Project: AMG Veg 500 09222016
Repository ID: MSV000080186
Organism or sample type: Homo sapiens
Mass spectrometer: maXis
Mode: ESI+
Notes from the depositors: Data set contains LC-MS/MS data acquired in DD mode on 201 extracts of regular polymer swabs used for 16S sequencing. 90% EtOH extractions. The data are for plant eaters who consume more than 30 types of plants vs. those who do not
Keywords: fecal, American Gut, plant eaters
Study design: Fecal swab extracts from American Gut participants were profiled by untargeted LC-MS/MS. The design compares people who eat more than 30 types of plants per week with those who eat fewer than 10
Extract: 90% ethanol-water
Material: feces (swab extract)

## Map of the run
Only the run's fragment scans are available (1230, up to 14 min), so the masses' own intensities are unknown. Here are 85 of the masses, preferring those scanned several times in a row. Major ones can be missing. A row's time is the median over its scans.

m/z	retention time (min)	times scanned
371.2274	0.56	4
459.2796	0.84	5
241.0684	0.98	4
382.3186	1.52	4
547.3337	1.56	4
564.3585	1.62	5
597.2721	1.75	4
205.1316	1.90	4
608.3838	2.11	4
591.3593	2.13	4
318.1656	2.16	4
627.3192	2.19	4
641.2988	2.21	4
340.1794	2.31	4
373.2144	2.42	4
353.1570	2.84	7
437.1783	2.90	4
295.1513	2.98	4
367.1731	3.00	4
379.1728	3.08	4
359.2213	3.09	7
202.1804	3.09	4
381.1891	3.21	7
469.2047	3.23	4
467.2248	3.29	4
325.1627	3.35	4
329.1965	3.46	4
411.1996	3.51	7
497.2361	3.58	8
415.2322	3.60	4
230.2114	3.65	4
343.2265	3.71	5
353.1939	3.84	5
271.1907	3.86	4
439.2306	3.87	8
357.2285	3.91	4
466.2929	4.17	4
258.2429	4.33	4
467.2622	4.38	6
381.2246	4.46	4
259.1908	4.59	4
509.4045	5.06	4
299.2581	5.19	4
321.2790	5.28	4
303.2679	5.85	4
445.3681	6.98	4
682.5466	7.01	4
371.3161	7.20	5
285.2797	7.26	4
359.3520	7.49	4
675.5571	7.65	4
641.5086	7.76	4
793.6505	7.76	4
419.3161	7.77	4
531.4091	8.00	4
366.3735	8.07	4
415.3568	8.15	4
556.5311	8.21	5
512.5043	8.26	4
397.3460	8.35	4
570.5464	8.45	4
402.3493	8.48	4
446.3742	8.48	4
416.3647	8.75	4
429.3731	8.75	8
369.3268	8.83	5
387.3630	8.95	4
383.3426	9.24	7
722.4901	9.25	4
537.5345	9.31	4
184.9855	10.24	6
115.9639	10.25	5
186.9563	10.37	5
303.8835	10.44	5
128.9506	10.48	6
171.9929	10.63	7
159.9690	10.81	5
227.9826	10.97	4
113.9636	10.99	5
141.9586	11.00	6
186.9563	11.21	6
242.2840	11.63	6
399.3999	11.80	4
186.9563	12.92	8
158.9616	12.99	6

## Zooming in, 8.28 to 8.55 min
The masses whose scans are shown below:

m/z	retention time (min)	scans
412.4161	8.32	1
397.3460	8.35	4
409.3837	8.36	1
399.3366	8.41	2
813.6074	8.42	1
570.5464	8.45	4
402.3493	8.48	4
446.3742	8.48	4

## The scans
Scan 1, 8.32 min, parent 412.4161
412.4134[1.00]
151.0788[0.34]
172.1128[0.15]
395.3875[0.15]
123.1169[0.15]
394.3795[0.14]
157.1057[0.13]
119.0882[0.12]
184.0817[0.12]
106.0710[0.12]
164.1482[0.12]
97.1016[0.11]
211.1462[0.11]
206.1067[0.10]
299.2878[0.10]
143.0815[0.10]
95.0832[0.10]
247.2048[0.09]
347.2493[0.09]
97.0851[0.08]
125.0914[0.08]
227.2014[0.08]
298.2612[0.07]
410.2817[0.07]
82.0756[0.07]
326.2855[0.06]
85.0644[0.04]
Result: Best ion formula, uncertain: C26H54NO2+. A better scan would help confirm this.

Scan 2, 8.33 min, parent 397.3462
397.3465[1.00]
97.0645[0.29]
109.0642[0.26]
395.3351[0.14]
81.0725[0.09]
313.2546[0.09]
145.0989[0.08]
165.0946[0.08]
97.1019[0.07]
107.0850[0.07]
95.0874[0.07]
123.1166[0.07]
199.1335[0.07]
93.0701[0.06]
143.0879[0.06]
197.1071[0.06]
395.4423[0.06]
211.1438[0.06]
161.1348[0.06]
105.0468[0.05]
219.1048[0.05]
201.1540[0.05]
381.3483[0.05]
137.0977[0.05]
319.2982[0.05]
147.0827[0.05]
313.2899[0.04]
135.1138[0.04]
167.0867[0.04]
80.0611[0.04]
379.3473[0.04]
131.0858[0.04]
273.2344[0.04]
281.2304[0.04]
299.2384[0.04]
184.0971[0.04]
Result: Best ion formula, uncertain: C28H45O+.

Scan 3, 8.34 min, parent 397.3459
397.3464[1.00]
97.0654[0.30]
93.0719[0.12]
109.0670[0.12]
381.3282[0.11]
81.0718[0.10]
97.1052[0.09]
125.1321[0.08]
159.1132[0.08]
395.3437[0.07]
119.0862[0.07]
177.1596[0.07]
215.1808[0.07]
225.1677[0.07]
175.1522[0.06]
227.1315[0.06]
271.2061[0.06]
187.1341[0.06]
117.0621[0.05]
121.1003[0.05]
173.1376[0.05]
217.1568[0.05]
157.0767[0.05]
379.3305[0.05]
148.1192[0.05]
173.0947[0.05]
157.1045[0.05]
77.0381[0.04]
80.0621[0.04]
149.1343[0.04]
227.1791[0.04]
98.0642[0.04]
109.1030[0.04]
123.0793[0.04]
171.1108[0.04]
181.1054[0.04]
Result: Best ion formula, uncertain: C28H45O+.

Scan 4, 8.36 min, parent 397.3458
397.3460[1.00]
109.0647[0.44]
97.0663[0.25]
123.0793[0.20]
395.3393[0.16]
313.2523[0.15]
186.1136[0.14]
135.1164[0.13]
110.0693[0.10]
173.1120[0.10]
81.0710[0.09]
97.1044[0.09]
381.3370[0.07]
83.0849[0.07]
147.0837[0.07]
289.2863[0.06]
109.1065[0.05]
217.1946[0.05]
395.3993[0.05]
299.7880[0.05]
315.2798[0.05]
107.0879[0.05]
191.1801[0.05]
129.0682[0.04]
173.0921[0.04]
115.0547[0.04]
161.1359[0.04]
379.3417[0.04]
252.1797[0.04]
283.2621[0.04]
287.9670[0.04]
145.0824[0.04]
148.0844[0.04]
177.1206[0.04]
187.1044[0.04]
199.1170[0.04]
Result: Best ion formula, uncertain: C28H45O+.

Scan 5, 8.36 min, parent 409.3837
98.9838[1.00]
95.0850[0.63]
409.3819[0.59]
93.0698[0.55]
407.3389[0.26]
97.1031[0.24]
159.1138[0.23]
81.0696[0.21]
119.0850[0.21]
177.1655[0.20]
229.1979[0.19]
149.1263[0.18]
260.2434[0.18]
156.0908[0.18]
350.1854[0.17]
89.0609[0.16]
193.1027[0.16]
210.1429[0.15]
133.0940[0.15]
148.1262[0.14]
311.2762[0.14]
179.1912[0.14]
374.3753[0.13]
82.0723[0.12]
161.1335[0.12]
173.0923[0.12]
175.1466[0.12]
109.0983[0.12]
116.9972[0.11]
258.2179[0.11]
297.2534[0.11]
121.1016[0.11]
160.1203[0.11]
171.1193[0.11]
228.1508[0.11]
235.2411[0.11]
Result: The ion is C30H49+. A better scan would help confirm this. Much of the strong signal is not assigned to this ion.

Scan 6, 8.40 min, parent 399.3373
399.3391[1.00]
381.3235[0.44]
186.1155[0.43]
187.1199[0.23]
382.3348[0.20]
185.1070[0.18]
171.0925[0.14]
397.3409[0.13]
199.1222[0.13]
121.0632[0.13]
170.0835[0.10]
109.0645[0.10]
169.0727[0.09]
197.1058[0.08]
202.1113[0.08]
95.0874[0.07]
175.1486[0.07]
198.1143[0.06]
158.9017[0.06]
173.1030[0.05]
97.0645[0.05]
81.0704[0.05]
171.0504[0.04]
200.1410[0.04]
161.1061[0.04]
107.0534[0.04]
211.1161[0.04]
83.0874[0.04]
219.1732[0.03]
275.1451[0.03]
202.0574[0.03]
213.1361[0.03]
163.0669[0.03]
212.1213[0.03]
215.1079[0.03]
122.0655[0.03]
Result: Fragments with one fitting formula: 173.1030 C6H13N4O2+, 81.0704 C6H9+. No confident formula. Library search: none.

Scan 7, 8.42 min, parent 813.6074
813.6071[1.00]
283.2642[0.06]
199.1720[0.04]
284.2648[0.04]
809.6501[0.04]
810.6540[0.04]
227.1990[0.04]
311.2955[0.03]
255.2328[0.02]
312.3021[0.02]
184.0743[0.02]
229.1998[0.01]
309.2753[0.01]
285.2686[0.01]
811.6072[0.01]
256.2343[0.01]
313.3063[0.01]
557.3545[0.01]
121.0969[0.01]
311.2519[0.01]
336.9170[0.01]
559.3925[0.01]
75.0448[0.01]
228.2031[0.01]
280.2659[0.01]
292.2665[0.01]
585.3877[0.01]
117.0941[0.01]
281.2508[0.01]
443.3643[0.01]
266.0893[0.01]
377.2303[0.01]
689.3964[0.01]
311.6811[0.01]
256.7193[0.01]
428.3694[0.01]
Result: Fragments with one fitting formula: 121.0969 C4H13N2O2+, 75.0448 C3H7O2+. No confident formula. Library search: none.

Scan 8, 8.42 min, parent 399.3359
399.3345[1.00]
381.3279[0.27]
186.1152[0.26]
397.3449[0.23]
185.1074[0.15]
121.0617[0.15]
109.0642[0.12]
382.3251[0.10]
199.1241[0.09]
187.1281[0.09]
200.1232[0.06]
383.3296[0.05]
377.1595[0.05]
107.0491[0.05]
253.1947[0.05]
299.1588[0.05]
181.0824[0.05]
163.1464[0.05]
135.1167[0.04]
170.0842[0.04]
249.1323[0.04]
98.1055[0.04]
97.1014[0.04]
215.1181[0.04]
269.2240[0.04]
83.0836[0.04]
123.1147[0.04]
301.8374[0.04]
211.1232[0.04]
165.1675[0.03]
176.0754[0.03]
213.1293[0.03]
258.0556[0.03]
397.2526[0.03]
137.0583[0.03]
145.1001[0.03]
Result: Fragments with one fitting formula: 135.1167 C10H15+, 97.1014 C7H13+. No confident formula. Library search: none.

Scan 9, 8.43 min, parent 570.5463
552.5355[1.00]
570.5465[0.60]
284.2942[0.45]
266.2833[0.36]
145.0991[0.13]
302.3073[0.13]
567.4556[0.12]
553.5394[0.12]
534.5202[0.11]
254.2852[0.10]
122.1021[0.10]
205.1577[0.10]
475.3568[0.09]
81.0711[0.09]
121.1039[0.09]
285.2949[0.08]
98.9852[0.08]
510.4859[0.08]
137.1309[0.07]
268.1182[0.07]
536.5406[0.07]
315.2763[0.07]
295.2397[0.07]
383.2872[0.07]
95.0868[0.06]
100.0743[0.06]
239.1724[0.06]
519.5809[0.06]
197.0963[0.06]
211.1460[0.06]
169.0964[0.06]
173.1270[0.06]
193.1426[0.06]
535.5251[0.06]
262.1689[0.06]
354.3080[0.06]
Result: Ion C35H72NO4+, likely [M+H]+ of C35H71NO4; structure open. Class: Sphingolipids.
Peak formulas, by exact mass:
193.1426 C9H21O4+
205.1577 C14H21O+
254.2852 C17H36N+
266.2833 C18H36N+
284.2942 C18H38NO+
510.4859 C32H64NO3+ (C3H8O lost)
552.5355 C35H70NO3+ (H2O lost)
570.5465 C35H72NO4+ precursor

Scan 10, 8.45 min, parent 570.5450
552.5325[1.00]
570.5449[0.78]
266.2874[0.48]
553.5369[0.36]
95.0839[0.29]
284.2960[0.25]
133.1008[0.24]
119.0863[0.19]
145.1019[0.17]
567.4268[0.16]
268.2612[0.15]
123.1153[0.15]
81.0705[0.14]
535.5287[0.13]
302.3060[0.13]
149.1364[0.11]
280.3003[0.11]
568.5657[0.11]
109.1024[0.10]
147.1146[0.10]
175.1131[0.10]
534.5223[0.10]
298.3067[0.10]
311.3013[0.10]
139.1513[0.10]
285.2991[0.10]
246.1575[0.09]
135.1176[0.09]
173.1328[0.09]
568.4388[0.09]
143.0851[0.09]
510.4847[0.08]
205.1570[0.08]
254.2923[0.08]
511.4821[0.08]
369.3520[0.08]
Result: Probably Cer 35:0;O3, C35H71NO4, as [M+H]+.
Peak formulas, by exact mass:
81.0705 C6H9+
119.0863 C9H11+
133.1008 C10H13+
135.1176 C10H15+
143.0851 C11H11+
145.1019 C11H13+
173.1328 C13H17+
280.3003 C19H38N+
284.2960 C18H38NO+
302.3060 C18H40NO2+
534.5223 C35H68NO2+ (2 H2O lost)
552.5325 C35H70NO3+ (H2O lost)
570.5449 C35H72NO4+ precursor

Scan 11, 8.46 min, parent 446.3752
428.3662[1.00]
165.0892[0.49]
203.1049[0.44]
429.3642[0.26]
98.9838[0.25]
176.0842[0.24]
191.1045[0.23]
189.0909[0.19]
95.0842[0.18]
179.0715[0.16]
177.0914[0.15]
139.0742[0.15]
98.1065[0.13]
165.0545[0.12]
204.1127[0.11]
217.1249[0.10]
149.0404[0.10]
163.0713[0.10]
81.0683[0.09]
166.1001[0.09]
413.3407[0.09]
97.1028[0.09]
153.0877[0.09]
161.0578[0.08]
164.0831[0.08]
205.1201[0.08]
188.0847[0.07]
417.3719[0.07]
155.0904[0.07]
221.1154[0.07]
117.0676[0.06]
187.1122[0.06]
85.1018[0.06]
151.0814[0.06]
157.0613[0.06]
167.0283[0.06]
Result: Neutral losses: H2O to 428.3662. Fragments with one fitting formula: 85.1018 C6H13+. No confident formula. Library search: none.

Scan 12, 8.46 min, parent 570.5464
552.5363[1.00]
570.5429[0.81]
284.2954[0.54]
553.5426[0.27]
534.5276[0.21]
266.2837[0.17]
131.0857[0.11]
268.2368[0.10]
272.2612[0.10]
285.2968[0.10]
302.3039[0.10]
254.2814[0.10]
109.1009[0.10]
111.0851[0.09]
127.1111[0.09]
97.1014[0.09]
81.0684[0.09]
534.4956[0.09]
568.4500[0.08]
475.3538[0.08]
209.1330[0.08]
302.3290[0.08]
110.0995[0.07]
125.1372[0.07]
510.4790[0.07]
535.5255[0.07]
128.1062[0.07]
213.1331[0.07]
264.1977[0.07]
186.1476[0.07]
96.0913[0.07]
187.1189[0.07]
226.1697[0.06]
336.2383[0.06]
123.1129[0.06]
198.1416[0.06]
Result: Probably Cer 35:0;O3, C35H71NO4, as [M+H]+.
Peak formulas, by exact mass:
97.1014 C7H13+
109.1009 C8H13+
127.1111 C8H15O+
128.1062 C7H14NO+
131.0857 C10H11+
266.2837 C18H36N+
284.2954 C18H38NO+
302.3039 C18H40NO2+
534.5276 C35H68NO2+ (2 H2O lost)
552.5363 C35H70NO3+ (H2O lost)
570.5429 C35H72NO4+ precursor

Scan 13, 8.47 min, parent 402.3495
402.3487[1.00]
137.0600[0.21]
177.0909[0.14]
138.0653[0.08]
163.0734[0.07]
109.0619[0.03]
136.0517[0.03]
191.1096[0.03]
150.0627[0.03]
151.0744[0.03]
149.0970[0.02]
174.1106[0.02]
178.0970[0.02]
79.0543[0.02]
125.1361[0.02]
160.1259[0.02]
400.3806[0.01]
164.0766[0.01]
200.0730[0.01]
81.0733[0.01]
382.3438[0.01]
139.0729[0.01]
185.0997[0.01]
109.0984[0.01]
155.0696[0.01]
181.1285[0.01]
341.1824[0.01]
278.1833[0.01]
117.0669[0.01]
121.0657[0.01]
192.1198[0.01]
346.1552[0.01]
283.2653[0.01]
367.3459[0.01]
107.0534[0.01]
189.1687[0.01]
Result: Fragments with one fitting formula: 149.0970 C10H13O+, 79.0543 C6H7+. No confident formula. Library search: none.

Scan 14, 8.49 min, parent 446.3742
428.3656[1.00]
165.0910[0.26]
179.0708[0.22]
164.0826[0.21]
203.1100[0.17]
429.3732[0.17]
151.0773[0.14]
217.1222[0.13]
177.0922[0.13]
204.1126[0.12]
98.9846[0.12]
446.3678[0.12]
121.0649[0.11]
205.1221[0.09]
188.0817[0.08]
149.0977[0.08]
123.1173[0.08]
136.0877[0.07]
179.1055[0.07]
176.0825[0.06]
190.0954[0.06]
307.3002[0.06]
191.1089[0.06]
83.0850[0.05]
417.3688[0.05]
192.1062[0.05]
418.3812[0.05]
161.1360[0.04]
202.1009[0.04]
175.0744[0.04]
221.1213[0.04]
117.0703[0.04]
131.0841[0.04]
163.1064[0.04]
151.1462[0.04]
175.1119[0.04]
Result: Neutral losses: H2O to 428.3656. Formula candidates: C27H48N3O2+, score 0.88. Top candidate: [M+H]+ of C27H47N3O2. Assuming C27H48N3O2+: peaks explained: 428.3656 C27H46N3O+, 418.3812 C26H48N3O+, 307.3002 C21H39O+, 217.1222 C14H17O2+, 205.1221 C13H17O2+, 204.1126 C11H14N3O+, 188.0817 C10H10N3O+, 176.0825 C9H10N3O+, 175.0744 C11H11O2+, 165.0910 C10H13O2+, 164.0826 C8H10N3O+, 136.0877 C7H10N3+, 123.1173 C9H15+, 121.0649 C8H9O+, 117.0703 C9H9+, 83.0850 C6H11+. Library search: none.

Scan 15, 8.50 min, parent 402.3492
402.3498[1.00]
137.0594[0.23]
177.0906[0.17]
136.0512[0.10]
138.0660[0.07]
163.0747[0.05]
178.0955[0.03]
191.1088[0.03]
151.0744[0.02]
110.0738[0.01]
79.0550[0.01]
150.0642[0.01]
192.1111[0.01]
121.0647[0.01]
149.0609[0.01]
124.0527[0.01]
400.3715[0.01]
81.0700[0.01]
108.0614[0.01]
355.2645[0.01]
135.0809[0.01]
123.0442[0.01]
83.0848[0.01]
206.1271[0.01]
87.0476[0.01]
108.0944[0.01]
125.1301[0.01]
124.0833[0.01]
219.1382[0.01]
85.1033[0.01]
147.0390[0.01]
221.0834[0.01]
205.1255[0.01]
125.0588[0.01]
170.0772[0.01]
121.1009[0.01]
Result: Fragments with one fitting formula: 138.0660 C6H8N3O+, 79.0550 C6H7+. No confident formula. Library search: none.

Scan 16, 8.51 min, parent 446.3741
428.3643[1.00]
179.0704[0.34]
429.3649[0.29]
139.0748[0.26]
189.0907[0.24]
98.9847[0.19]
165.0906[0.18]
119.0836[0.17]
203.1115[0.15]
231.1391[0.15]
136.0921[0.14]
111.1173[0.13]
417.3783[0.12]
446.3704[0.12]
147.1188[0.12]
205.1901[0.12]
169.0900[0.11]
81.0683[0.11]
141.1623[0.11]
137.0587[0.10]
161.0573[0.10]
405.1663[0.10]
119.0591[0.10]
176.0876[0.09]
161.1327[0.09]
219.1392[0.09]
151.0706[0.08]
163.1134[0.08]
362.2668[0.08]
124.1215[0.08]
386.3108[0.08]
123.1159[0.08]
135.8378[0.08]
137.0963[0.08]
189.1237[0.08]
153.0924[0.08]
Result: Neutral losses: H2O to 428.3643. Fragments with one fitting formula: 161.1327 C12H17+, 137.0963 C9H13O+, 111.1173 C8H15+. Formula candidates: C25H53NO3P+, score 0.19. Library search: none.

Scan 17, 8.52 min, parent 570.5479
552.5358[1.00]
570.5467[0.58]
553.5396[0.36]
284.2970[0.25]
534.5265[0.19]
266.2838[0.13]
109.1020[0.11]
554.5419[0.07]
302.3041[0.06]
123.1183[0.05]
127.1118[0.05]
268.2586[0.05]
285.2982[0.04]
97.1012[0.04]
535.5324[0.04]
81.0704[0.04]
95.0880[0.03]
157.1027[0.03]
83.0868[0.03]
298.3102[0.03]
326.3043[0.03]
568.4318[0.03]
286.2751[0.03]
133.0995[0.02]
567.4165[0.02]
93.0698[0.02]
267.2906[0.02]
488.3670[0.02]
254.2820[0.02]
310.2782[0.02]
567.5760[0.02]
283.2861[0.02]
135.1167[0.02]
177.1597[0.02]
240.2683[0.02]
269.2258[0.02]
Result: Tentatively the lipid Cer 35:0;O3 (C35H71NO4, [M+H]+).
Peak formulas, by exact mass:
109.1020 C8H13+
127.1118 C8H15O+
266.2838 C18H36N+
302.3041 C18H40NO2+
534.5265 C35H68NO2+ (2 H2O lost)
552.5358 C35H70NO3+ (H2O lost)
570.5467 C35H72NO4+ precursor

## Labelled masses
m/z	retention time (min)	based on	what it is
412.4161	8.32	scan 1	tentatively C26H54NO2+
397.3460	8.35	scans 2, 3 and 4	tentatively C28H45O+
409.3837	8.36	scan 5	probably C30H49+ (the spectrum may be mixed)
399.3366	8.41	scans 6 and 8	unlabelled
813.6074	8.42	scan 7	unlabelled
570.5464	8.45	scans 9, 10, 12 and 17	likely Cer 35:0;O3, C35H71NO4 [M+H]+
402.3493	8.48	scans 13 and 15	unlabelled
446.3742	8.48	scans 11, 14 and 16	unlabelled